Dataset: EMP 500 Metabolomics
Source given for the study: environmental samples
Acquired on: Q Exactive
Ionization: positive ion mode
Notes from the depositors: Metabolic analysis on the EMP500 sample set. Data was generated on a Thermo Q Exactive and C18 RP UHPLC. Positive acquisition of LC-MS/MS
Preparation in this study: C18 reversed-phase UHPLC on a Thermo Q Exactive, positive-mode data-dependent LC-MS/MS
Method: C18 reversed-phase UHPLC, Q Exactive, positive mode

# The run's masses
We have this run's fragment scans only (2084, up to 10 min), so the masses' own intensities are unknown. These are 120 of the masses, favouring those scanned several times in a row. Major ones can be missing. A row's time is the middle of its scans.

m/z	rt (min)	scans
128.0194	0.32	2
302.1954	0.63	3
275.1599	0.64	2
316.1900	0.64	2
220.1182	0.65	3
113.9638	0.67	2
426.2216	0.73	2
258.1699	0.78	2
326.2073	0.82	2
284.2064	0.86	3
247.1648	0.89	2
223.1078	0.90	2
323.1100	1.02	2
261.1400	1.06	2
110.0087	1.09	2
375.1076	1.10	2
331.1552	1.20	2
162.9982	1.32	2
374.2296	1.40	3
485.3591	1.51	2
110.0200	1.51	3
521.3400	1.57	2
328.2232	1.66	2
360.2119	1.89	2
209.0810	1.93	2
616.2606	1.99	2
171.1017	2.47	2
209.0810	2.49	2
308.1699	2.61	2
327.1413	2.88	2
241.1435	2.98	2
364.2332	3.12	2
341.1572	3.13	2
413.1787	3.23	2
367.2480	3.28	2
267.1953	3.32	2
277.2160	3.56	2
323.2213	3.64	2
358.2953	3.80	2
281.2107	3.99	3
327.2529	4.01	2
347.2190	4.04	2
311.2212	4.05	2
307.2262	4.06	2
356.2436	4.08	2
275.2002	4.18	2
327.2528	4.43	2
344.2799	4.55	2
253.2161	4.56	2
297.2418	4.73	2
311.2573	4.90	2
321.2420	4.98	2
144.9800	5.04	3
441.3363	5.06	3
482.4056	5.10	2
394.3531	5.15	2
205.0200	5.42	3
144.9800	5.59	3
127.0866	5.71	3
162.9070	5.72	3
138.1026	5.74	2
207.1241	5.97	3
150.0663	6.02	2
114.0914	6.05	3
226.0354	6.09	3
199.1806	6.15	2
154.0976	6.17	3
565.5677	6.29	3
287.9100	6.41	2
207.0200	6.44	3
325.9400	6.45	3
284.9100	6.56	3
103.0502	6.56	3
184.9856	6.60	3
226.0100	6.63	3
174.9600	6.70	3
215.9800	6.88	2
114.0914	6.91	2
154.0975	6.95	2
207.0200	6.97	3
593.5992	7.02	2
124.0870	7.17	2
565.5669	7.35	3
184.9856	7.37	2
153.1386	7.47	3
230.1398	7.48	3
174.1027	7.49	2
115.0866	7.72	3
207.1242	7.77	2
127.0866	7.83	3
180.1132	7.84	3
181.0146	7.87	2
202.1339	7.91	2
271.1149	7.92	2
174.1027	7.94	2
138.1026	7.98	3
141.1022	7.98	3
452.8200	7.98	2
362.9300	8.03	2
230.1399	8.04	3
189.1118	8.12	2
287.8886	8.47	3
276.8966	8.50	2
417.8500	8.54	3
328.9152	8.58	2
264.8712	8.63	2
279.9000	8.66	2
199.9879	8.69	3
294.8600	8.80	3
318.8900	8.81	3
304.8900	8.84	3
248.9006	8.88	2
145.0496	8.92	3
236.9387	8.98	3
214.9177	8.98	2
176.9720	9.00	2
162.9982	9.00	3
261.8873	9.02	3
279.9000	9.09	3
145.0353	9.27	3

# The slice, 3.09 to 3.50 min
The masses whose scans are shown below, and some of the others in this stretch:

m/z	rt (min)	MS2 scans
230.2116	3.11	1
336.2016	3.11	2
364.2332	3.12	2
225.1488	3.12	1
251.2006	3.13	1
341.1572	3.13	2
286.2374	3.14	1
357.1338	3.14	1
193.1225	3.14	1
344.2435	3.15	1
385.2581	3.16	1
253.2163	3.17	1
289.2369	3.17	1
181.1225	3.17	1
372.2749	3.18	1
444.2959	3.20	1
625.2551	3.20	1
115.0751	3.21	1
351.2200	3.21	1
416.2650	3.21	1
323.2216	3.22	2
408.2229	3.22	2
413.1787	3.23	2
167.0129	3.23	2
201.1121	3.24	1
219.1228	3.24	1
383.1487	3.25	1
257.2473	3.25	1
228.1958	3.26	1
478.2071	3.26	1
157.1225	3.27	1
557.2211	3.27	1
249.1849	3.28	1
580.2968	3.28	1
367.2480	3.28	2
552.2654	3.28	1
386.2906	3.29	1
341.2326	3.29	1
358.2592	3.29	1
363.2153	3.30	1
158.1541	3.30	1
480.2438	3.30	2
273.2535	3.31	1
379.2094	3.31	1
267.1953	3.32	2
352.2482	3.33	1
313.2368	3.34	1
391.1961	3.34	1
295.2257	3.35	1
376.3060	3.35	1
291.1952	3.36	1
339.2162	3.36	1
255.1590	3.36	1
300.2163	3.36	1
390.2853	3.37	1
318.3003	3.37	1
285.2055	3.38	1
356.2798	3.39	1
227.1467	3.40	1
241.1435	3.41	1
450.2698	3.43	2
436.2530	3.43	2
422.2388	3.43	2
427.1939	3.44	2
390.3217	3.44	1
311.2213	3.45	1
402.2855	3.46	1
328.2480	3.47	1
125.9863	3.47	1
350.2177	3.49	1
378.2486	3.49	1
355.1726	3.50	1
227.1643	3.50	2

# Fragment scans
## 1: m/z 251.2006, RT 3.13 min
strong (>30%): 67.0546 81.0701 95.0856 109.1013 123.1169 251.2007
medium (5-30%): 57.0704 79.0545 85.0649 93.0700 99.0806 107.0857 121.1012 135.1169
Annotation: The ion is C16H27O2+. Estimated probability 1.00. Class: Fatty Acyls.
Peak formulas, by exact mass:
m/z 251.2007 precursor
m/z 135.1169 C10H15+
m/z 123.1169 C9H15+
m/z 121.1012 C9H13+
m/z 109.1013 C8H13+
m/z 107.0857 C8H11+
m/z 99.0806 C6H11O+
m/z 95.0856 C7H11+
m/z 93.0700 C7H9+
m/z 85.0649 C5H9O+
m/z 81.0701 C6H9+
m/z 79.0545 C6H7+
m/z 67.0546 C5H7+
m/z 57.0704 C4H9+

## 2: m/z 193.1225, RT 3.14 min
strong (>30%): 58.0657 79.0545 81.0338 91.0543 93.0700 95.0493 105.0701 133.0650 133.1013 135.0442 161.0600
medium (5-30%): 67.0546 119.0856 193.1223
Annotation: The ion is C12H17O2+. May be an in-source fragment. Estimated probability 0.99.
Peak formulas, by exact mass:
m/z 193.1223 precursor
m/z 135.0442 C8H7O2+ (C4H10 lost)
m/z 133.1013 C10H13+ (C2H4O2 lost)
m/z 133.0650 C9H9O+ (C3H8O lost)
m/z 119.0856 C9H11+ (C3H6O2 lost)
m/z 105.0701 C8H9+ (C4H8O2 lost)
m/z 95.0493 C6H7O+ (C6H10O lost)
m/z 93.0700 C7H9+
m/z 91.0543 C7H7+
m/z 81.0338 C5H5O+
m/z 79.0545 C6H7+
m/z 67.0546 C5H7+

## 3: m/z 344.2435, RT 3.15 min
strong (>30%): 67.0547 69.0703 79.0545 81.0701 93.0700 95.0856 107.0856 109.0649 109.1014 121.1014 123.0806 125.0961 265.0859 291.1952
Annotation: Likely formula C18H30O5 ([M+NH4]+, ion C18H34NO5+). Estimated probability 0.95.
Peak formulas, by exact mass:
m/z 291.1952 C18H27O3+ (2 H2O + NH3 lost)
m/z 125.0961 C8H13O+
m/z 123.0806 C8H11O+
m/z 121.1014 C9H13+
m/z 109.1014 C8H13+
m/z 109.0649 C7H9O+
m/z 107.0856 C8H11+
m/z 95.0856 C7H11+
m/z 93.0700 C7H9+
m/z 81.0701 C6H9+
m/z 79.0545 C6H7+
m/z 69.0703 C5H9+
m/z 67.0547 C5H7+
Chance of each structure for C18H30O5 [M+NH4]+:
10% CCC1OC1CC1OC1CC1OC1CCCCCCCC(=O)O
90% not listed

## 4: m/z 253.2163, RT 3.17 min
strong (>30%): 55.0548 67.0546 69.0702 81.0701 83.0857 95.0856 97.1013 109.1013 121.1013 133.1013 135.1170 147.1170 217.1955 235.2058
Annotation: The ion is C16H29O2+. Estimated probability 1.00. Class: Fatty Acyls.
Peak formulas, by exact mass:
m/z 235.2058 C16H27O+ (H2O lost)
m/z 217.1955 C16H25+ (2 H2O lost)
m/z 135.1170 C10H15+
m/z 133.1013 C10H13+
m/z 121.1013 C9H13+
m/z 109.1013 C8H13+
m/z 97.1013 C7H13+
m/z 95.0856 C7H11+
m/z 83.0857 C6H11+
m/z 81.0701 C6H9+
m/z 69.0702 C5H9+
m/z 67.0546 C5H7+
m/z 55.0548 C4H7+

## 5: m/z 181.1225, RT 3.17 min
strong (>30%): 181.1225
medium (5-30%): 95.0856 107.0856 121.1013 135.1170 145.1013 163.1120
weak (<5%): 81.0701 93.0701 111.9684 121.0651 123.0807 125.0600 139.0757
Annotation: [M+H]+ of Dihydroactinidiolide (C11H16O2); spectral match. C1CC(C)(C)C2=CC(=O)OC2(C)C1. (Organoheterocyclic compounds > Benzofurans).
Peak formulas, by exact mass:
m/z 181.1225 precursor
m/z 163.1120 C11H15O+ (H2O lost)
m/z 145.1013 C11H13+ (2 H2O lost)
m/z 139.0757 C8H11O2+ (C3H6 lost)
m/z 135.1170 C10H15+ (CH2O2 lost)
m/z 125.0600 C7H9O2+ (C4H8 lost)
m/z 123.0807 C8H11O+ (C3H6O lost)
m/z 121.1013 C9H13+ (C2H4O2 lost)
m/z 121.0651 C8H9O+ (C3H8O lost)
m/z 107.0856 C8H11+ (C3H6O2 lost)
m/z 95.0856 C7H11+ (C4H6O2 lost)
m/z 93.0701 C7H9+ (C4H8O2 lost)
m/z 81.0701 C6H9+

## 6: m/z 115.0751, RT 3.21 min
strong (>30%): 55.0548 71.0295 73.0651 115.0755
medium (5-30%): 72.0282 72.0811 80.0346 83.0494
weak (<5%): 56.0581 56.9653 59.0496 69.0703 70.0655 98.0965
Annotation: Likely formula C6H10O2 ([M+H]+, ion C6H11O2+). Estimated probability 0.80.
Peak formulas, by exact mass:
m/z 115.0755 precursor
m/z 83.0494 C5H7O+ (CH4O lost)
m/z 73.0651 C4H9O+ (C2H2O lost)
m/z 55.0548 C4H7+ (C2H4O2 lost)

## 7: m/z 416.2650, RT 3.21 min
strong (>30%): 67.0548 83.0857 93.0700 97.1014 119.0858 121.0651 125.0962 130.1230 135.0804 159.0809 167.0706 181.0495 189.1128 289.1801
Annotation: Best ion formula, uncertain: C21H38NO7+. Estimated probability 0.53.
Peak formulas, by exact mass:
m/z 289.1801 C18H25O3+
m/z 189.1128 C9H17O4+
m/z 181.0495 C9H9O4+
m/z 167.0706 C9H11O3+
m/z 159.0809 C11H11O+
m/z 135.0804 C9H11O+
m/z 125.0962 C8H13O+
m/z 121.0651 C8H9O+
m/z 119.0858 C9H11+
m/z 97.1014 C7H13+
m/z 93.0700 C7H9+
m/z 83.0857 C6H11+
m/z 67.0548 C5H7+

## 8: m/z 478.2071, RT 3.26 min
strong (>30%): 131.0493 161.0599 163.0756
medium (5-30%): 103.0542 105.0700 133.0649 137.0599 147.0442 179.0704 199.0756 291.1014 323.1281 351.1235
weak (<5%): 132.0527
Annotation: Tentatively COc1cc(C(O)C(COC(C)=O)Oc2ccc(C=CCOC(C)=O)cc2OC)ccc1O (C24H28O9, [M+NH4]+). Estimated probability 0.53. Class: Phenols.
Peak formulas, by exact mass:
m/z 351.1235 C21H19O5+
m/z 199.0756 C13H11O2+
m/z 179.0704 C10H11O3+
m/z 163.0756 C10H11O2+
m/z 161.0599 C10H9O2+
m/z 147.0442 C9H7O2+
m/z 137.0599 C8H9O2+
m/z 133.0649 C9H9O+
m/z 131.0493 C9H7O+
m/z 105.0700 C8H9+
m/z 103.0542 C8H7+
Chance of each structure for C24H28O9 [M+NH4]+:
53% COc1cc(C(O)C(COC(C)=O)Oc2ccc(C=CCOC(C)=O)cc2OC)ccc1O
3% COc1cc(C(O)C(COC(C)=O)Oc2ccc(C=CCOC(C)=O)cc2)cc(OC)c1O
44% not listed

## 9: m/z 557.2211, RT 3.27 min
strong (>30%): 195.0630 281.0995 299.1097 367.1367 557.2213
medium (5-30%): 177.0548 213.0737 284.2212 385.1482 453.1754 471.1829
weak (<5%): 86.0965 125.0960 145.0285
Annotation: [M+Na]+ of C24H38O13, probably CC(O)CC(=O)OC(C)CC(=O)OC(C)CC(=O)OC(C)CC(=O)OC(C)CC(=O)OC(C)CC(=O)O. Estimated probability 0.78. Class: Carboxylic acids and derivatives.
Peak formulas, by exact mass:
m/z 557.2213 precursor
m/z 471.1829 C20H32NaO11+ (C4H6O2 lost)
m/z 367.1367 C16H24NaO8+
m/z 299.1097 C12H20NaO7+
m/z 281.0995 C12H18NaO6+
m/z 213.0737 C8H14NaO5+
m/z 195.0630 C8H12NaO4+
m/z 177.0548 C10H9O3+
m/z 145.0285 C9H5O2+
Chance of each structure for C24H38O13 [M+Na]+:
78% CC(O)CC(=O)OC(C)CC(=O)OC(C)CC(=O)OC(C)CC(=O)OC(C)CC(=O)OC(C)CC(=O)O
22% not listed

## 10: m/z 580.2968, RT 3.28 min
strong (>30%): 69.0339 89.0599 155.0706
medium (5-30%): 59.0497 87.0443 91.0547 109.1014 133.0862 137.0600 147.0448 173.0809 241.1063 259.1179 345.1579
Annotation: Best ion formula, uncertain: C28H48NNaO8P+. Another ion of the same compound would help confirm this. Estimated probability 0.51.
Peak formulas, by exact mass:
m/z 345.1579 C18H27NaO3P+
m/z 173.0809 C8H13O4+
m/z 155.0706 C8H11O3+
m/z 147.0448 C9H7O2+
m/z 137.0600 C8H9O2+
m/z 109.1014 C8H13+
m/z 91.0547 C7H7+
m/z 87.0443 C4H7O2+
m/z 69.0339 C4H5O+
m/z 59.0497 C3H7O+

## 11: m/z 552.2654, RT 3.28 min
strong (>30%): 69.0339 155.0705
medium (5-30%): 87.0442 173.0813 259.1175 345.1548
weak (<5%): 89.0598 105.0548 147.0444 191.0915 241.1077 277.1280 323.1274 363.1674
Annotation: Elutes with scan 9, and together they fit one molecule, C24H38O13, as [M+Na]+ there and [M+NH4]+ here. [M+NH4]+ of C24H38O13, probably CC(O)CC(=O)OC(C)CC(=O)OC(C)CC(=O)OC(C)CC(=O)OC(C)CC(=O)OC(C)CC(=O)O. Estimated probability 0.79. Class: Carboxylic acids and derivatives.
Peak formulas, by exact mass:
m/z 345.1548 C16H25O8+
m/z 259.1175 C12H19O6+
m/z 191.0915 C8H15O5+
m/z 173.0813 C8H13O4+
m/z 155.0705 C8H11O3+
m/z 147.0444 C9H7O2+
m/z 87.0442 C4H7O2+
m/z 69.0339 C4H5O+
Chance of each structure for C24H38O13 [M+NH4]+:
79% CC(O)CC(=O)OC(C)CC(=O)OC(C)CC(=O)OC(C)CC(=O)OC(C)CC(=O)OC(C)CC(=O)O
21% not listed

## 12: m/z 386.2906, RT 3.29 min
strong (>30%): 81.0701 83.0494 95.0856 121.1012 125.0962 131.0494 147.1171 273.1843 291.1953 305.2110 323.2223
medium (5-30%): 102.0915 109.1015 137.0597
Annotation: Best ion formula, uncertain: C21H40NO5+. Estimated probability 0.78.
Peak formulas, by exact mass:
m/z 323.2223 C19H31O4+
m/z 305.2110 C19H29O3+
m/z 291.1953 C18H27O3+
m/z 273.1843 C18H25O2+
m/z 147.1171 C11H15+
m/z 137.0597 C8H9O2+
m/z 131.0494 C9H7O+
m/z 125.0962 C8H13O+
m/z 121.1012 C9H13+
m/z 109.1015 C8H13+
m/z 95.0856 C7H11+
m/z 83.0494 C5H7O+
m/z 81.0701 C6H9+

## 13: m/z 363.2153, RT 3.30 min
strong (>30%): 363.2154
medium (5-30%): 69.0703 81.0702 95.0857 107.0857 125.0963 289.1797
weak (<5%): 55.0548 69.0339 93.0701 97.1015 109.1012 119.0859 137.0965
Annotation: Best ion formula, uncertain: C21H31O5+. Estimated probability 0.72.
Peak formulas, by exact mass:
m/z 363.2154 precursor
m/z 289.1797 C18H25O3+ (C3H6O2 lost)
m/z 137.0965 C9H13O+
m/z 125.0963 C8H13O+
m/z 119.0859 C9H11+
m/z 109.1012 C8H13+
m/z 107.0857 C8H11+
m/z 97.1015 C7H13+
m/z 95.0857 C7H11+
m/z 93.0701 C7H9+
m/z 81.0702 C6H9+
m/z 69.0703 C5H9+
m/z 69.0339 C4H5O+
m/z 55.0548 C4H7+

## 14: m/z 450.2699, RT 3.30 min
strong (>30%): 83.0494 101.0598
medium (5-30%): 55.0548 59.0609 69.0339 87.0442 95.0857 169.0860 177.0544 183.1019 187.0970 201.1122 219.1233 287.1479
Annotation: Likely formula C21H36O9 ([M+NH4]+, ion C21H40NO9+). Estimated probability 0.87.
Peak formulas, by exact mass:
m/z 287.1479 C14H23O6+
m/z 219.1233 C10H19O5+
m/z 201.1122 C10H17O4+
m/z 187.0970 C9H15O4+
m/z 183.1019 C10H15O3+
m/z 177.0544 C10H9O3+
m/z 169.0860 C9H13O3+
m/z 101.0598 C5H9O2+
m/z 95.0857 C7H11+
m/z 87.0442 C4H7O2+
m/z 83.0494 C5H7O+
m/z 69.0339 C4H5O+
m/z 55.0548 C4H7+

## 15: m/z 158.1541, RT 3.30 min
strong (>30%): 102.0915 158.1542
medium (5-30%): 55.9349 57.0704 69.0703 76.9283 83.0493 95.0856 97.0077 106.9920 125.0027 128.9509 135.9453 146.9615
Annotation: Likely formula C9H19NO ([M+H]+, ion C9H20NO+).

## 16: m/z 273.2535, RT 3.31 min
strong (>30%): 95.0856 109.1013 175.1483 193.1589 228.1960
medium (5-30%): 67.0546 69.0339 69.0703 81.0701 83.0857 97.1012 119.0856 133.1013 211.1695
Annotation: Precursor loses C2H7N to 228.1960. Small ions: 109.1013 C8H13+, 97.1012 C7H13+, 95.0856 C7H11+, 83.0857 C6H11+, 69.0703 C5H9+, 69.0339 C4H5O+, 67.0546 C5H7+. Ranked ion formulas (unconfirmed): C15H33N2O2+ 0.15. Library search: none.

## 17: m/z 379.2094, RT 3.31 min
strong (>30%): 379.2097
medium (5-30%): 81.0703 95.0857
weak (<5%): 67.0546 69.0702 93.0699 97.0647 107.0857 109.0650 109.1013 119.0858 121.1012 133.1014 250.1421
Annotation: Best ion formula, uncertain: C21H31O6+. Estimated probability 0.68.
Peak formulas, by exact mass:
m/z 379.2097 precursor
m/z 133.1014 C10H13+
m/z 121.1012 C9H13+
m/z 119.0858 C9H11+
m/z 109.1013 C8H13+
m/z 109.0650 C7H9O+
m/z 107.0857 C8H11+
m/z 97.0647 C6H9O+
m/z 95.0857 C7H11+
m/z 93.0699 C7H9+
m/z 81.0703 C6H9+
m/z 69.0702 C5H9+
m/z 67.0546 C5H7+

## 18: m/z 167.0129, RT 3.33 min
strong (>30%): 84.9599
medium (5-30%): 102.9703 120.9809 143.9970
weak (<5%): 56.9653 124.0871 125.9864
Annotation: Reads as inorganic or metal-containing ion. Estimated probability 0.80.

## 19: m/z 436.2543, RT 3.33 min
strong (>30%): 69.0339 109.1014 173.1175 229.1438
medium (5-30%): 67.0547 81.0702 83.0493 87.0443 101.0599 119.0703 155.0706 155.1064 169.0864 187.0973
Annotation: Best ion formula, uncertain: C20H38NO9+. Estimated probability 0.78.
Peak formulas, by exact mass:
m/z 229.1438 C12H21O4+
m/z 187.0973 C9H15O4+
m/z 173.1175 C9H17O3+
m/z 169.0864 C9H13O3+
m/z 155.1064 C9H15O2+
m/z 155.0706 C8H11O3+
m/z 119.0703 C5H11O3+
m/z 109.1014 C8H13+
m/z 101.0599 C5H9O2+
m/z 87.0443 C4H7O2+
m/z 83.0493 C5H7O+
m/z 81.0702 C6H9+
m/z 69.0339 C4H5O+
m/z 67.0547 C5H7+

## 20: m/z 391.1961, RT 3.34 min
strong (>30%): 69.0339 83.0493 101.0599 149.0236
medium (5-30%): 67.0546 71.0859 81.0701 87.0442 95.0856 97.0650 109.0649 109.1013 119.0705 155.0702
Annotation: Likely formula C18H30O9 ([M+H]+, ion C18H31O9+). Estimated probability 0.88. Class: Carboxylic acids and derivatives.
Peak formulas, by exact mass:
m/z 155.0702 C8H11O3+
m/z 149.0236 C8H5O3+
m/z 119.0705 C5H11O3+
m/z 109.1013 C8H13+
m/z 109.0649 C7H9O+
m/z 101.0599 C5H9O2+
m/z 97.0650 C6H9O+
m/z 95.0856 C7H11+
m/z 87.0442 C4H7O2+
m/z 83.0493 C5H7O+
m/z 81.0701 C6H9+
m/z 71.0859 C5H11+
m/z 69.0339 C4H5O+
m/z 67.0546 C5H7+

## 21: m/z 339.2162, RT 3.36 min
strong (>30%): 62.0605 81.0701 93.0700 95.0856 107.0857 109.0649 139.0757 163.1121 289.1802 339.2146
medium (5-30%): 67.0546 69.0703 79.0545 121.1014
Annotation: Likely formula C19H30O5 ([M+H]+, ion C19H31O5+). Estimated probability 0.72.
Peak formulas, by exact mass:
m/z 339.2146 precursor
m/z 289.1802 C18H25O3+
m/z 163.1121 C11H15O+
m/z 139.0757 C8H11O2+
m/z 121.1014 C9H13+
m/z 109.0649 C7H9O+
m/z 107.0857 C8H11+
m/z 95.0856 C7H11+
m/z 93.0700 C7H9+
m/z 81.0701 C6H9+
m/z 79.0545 C6H7+
m/z 69.0703 C5H9+
m/z 67.0546 C5H7+

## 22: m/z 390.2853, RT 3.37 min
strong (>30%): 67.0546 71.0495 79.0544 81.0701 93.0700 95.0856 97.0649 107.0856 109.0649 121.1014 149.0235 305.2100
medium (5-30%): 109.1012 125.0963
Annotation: Likely formula C20H36O6 ([M+NH4]+, ion C20H40NO6+). Estimated probability 0.86.
Peak formulas, by exact mass:
m/z 305.2100 C19H29O3+
m/z 149.0235 C8H5O3+
m/z 125.0963 C8H13O+
m/z 121.1014 C9H13+
m/z 109.1012 C8H13+
m/z 109.0649 C7H9O+
m/z 107.0856 C8H11+
m/z 97.0649 C6H9O+
m/z 95.0856 C7H11+
m/z 93.0700 C7H9+
m/z 81.0701 C6H9+
m/z 79.0544 C6H7+
m/z 71.0495 C4H7O+
m/z 67.0546 C5H7+

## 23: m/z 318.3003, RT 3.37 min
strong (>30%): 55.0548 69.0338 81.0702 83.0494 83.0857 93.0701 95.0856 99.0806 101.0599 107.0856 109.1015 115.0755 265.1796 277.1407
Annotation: Best ion formula, uncertain: C18H40NO3+. Estimated probability 0.63.
Peak formulas, by exact mass:
m/z 115.0755 C6H11O2+
m/z 109.1015 C8H13+
m/z 107.0856 C8H11+
m/z 101.0599 C5H9O2+
m/z 99.0806 C6H11O+
m/z 95.0856 C7H11+
m/z 93.0701 C7H9+
m/z 83.0857 C6H11+
m/z 83.0494 C5H7O+
m/z 81.0702 C6H9+
m/z 69.0338 C4H5O+
m/z 55.0548 C4H7+

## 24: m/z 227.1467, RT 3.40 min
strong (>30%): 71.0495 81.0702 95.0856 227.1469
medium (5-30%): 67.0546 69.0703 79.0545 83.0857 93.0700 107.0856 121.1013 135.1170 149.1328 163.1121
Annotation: Likely formula C13H22OS ([M+H]+, ion C13H23OS+). This scan alone may not settle the call. Estimated probability 0.81.
Peak formulas, by exact mass:
m/z 227.1469 precursor
m/z 163.1121 C11H15O+
m/z 149.1328 C11H17+ (C2H6OS lost)
m/z 135.1170 C10H15+ (C3H8OS lost)
m/z 121.1013 C9H13+
m/z 107.0856 C8H11+
m/z 95.0856 C7H11+
m/z 93.0700 C7H9+
m/z 83.0857 C6H11+
m/z 81.0702 C6H9+
m/z 79.0545 C6H7+
m/z 71.0495 C4H7O+
m/z 69.0703 C5H9+
m/z 67.0546 C5H7+

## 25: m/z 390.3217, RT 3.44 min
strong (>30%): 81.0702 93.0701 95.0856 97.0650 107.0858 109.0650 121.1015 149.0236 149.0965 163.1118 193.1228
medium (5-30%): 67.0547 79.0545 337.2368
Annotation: Likely formula C21H40O5 ([M+NH4]+, ion C21H44NO5+). Estimated probability 0.74.
Peak formulas, by exact mass:
m/z 193.1228 C12H17O2+
m/z 163.1118 C11H15O+
m/z 149.0965 C10H13O+
m/z 121.1015 C9H13+
m/z 109.0650 C7H9O+
m/z 107.0858 C8H11+
m/z 97.0650 C6H9O+
m/z 95.0856 C7H11+
m/z 93.0701 C7H9+
m/z 81.0702 C6H9+
m/z 79.0545 C6H7+
m/z 67.0547 C5H7+

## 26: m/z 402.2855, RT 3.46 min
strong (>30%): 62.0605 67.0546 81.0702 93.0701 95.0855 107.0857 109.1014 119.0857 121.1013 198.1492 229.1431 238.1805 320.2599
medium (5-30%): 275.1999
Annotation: Likely formula C21H39NO6 ([M+H]+, ion C21H40NO6+). Estimated probability 0.76.
Peak formulas, by exact mass:
m/z 320.2599 C20H34NO2+
m/z 275.1999 C18H27O2+
m/z 238.1805 C14H24NO2+
m/z 229.1431 C12H21O4+
m/z 198.1492 C11H20NO2+
m/z 121.1013 C9H13+
m/z 119.0857 C9H11+
m/z 109.1014 C8H13+
m/z 107.0857 C8H11+
m/z 95.0855 C7H11+
m/z 93.0701 C7H9+
m/z 81.0702 C6H9+
m/z 67.0546 C5H7+
m/z 62.0605 C2H8NO+

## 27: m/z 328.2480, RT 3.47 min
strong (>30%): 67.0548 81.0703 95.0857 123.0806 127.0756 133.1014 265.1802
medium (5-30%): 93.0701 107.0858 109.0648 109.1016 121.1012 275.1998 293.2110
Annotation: [M+NH4]+ of C18H30O4; a weak lead is Sterebin A, CC(=O)C=CC1C(C)(O)C(O)C(O)C2C(C)(C)CCCC21C or something close to it. Estimated probability 0.50.
Peak formulas, by exact mass:
m/z 293.2110 C18H29O3+ (H2O + NH3 lost)
m/z 275.1998 C18H27O2+ (2 H2O + NH3 lost)
m/z 265.1802 C16H25O3+
m/z 133.1014 C10H13+
m/z 127.0756 C7H11O2+
m/z 123.0806 C8H11O+
m/z 121.1012 C9H13+
m/z 109.1016 C8H13+
m/z 109.0648 C7H9O+
m/z 107.0858 C8H11+
m/z 95.0857 C7H11+
m/z 93.0701 C7H9+
m/z 81.0703 C6H9+
m/z 67.0548 C5H7+
Chance of each structure for C18H30O4 [M+NH4]+:
33% Sterebin A, CC(=O)C=CC1C(C)(O)C(O)C(O)C2C(C)(C)CCCC21C
67% not listed

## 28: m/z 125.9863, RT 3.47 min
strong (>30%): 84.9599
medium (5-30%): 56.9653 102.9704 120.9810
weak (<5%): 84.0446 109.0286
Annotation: Reads as calcium adduct ion (CaC3H4NO2+). Estimated probability 0.65.

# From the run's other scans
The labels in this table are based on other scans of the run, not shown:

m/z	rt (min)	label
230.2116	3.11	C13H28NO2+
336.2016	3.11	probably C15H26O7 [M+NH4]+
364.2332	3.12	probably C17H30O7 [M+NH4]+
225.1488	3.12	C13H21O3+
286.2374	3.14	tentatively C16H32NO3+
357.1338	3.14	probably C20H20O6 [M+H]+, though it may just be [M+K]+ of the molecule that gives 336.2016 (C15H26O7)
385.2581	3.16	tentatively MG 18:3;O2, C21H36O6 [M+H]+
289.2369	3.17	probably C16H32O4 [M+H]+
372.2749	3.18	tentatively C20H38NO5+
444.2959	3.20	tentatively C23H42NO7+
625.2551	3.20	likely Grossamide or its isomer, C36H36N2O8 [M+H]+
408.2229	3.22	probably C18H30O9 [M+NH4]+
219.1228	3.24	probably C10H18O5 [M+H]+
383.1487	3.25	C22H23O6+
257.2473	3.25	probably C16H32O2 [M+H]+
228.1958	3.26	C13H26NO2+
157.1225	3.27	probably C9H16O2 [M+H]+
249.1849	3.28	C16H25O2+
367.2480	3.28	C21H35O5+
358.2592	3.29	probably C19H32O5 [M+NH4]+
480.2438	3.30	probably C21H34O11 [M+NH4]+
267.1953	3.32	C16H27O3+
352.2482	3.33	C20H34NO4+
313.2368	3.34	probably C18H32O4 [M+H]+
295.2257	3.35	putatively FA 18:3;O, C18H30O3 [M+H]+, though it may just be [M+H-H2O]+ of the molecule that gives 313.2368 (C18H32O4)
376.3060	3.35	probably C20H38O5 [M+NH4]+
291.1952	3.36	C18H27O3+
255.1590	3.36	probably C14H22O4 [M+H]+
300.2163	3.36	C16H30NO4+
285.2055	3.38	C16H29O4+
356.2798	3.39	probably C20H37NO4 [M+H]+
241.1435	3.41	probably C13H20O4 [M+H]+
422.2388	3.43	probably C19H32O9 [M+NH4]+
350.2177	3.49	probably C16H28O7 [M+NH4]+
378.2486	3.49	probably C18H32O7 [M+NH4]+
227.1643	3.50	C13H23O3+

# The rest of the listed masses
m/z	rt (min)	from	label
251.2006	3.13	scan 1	C16H27O2+
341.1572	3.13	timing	probably [M+Na]+ of the molecule that gives 336.2016 (C15H26O7)
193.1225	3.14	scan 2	C12H17O2+
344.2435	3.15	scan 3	probably C18H30O5 [M+NH4]+
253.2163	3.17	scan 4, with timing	probably [M+H-2H2O]+ of the molecule that gives 289.2369 (C16H32O4)
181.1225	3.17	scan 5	putatively Dihydroactinidiolide, C11H16O2 [M+H]+
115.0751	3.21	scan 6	probably C6H10O2 [M+H]+
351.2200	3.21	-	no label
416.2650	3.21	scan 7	tentatively C21H38NO7+
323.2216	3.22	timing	probably [M+H-H2O]+ of the molecule that gives 358.2592 (C19H32O5)
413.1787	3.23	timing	probably [M+Na]+ of the molecule that gives 408.2229 (C18H30O9)
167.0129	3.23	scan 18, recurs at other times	probably an inorganic or metal-containing ion (perhaps background, or a peak's tail)
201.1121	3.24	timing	probably [M+H-H2O]+ of the molecule that gives 219.1228 (C10H18O5)
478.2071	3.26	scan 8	tentatively COc1cc(C(O)C(COC(C)=O)Oc2ccc(C=CCOC(C)=O)cc2OC)ccc1O, C24H28O9 [M+NH4]+
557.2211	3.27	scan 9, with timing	probably [M+Na]+ of the molecule that gives 552.2654 (C24H38O13), usually a lab contaminant
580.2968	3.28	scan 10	tentatively C28H48NNaO8P+
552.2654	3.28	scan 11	likely CC(O)CC(=O)OC(C)CC(=O)OC(C)CC(=O)OC(C)CC(=O)OC(C)CC(=O)OC(C)CC(=O)O, C24H38O13 [M+NH4]+, usually a lab contaminant
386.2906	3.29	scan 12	tentatively C21H40NO5+
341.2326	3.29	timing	probably [M+H]+ of the molecule that gives 358.2592 (C19H32O5)
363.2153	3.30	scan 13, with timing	tentatively C21H31O5+, though it may just be [M+Na]+ of the molecule that gives 358.2592 (C19H32O5)
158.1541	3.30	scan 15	probably C9H19NO [M+H]+
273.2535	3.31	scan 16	no label
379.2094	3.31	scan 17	tentatively C21H31O6+
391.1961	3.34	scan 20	probably C18H30O9 [M+H]+
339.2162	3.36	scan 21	probably C19H30O5 [M+H]+
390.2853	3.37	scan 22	probably C20H36O6 [M+NH4]+
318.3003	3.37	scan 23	tentatively C18H40NO3+
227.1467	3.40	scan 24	probably C13H22OS [M+H]+
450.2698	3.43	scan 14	probably C21H36O9 [M+NH4]+
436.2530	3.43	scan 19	tentatively C20H38NO9+
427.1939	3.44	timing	probably [M+Na]+ of the molecule that gives 422.2388 (C19H32O9)
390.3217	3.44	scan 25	probably C21H40O5 [M+NH4]+
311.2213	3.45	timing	probably [M+H]+ of the molecule that gives 328.2480 (tentatively Sterebin A or an isomer)
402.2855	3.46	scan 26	probably C21H39NO6 [M+H]+
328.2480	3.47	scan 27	tentatively Sterebin A or an isomer, C18H30O4 [M+NH4]+
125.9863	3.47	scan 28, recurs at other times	probably a calcium adduct ion (perhaps background, or a peak's tail)
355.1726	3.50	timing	probably [M+Na]+ of the molecule that gives 350.2177 (C16H28O7)

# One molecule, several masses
- At 3.11 min, 2 masses probably come from one molecule, C15H26O7: 336.2016 [M+NH4]+ and 341.1572 [M+Na]+.
- At 3.17 min, 2 masses probably come from one molecule, C16H32O4: 289.2369 [M+H]+ and 253.2163 [M+H-2H2O]+.
- At 3.22 min, 2 masses probably come from one molecule, C18H30O9: 408.2229 [M+NH4]+ and 413.1787 [M+Na]+.
- At 3.24 min, 2 masses probably come from one molecule, C10H18O5: 219.1228 [M+H]+ and 201.1121 [M+H-H2O]+.
- At 3.28 min, 2 masses probably come from one molecule, likely CC(O)CC(=O)OC(C)CC(=O)OC(C)CC(=O)OC(C)CC(=O)OC(C)CC(=O)OC(C)CC(=O)O (C24H38O13), usually a lab contaminant: 552.2654 [M+NH4]+ and 557.2211 [M+Na]+.
- At 3.29 min, 3 masses probably come from one molecule, C19H32O5: 358.2592 [M+NH4]+, 341.2326 [M+H]+ and 323.2216 [M+H-H2O]+.
- At 3.43 min, 2 masses probably come from one molecule, C19H32O9: 422.2388 [M+NH4]+ and 427.1939 [M+Na]+.
- At 3.47 min, 2 masses probably come from one molecule, tentatively Sterebin A or an isomer (C18H30O4): 328.2480 [M+NH4]+ and 311.2213 [M+H]+.
- At 3.49 min, 2 masses probably come from one molecule, C16H28O7: 350.2177 [M+NH4]+ and 355.1726 [M+Na]+.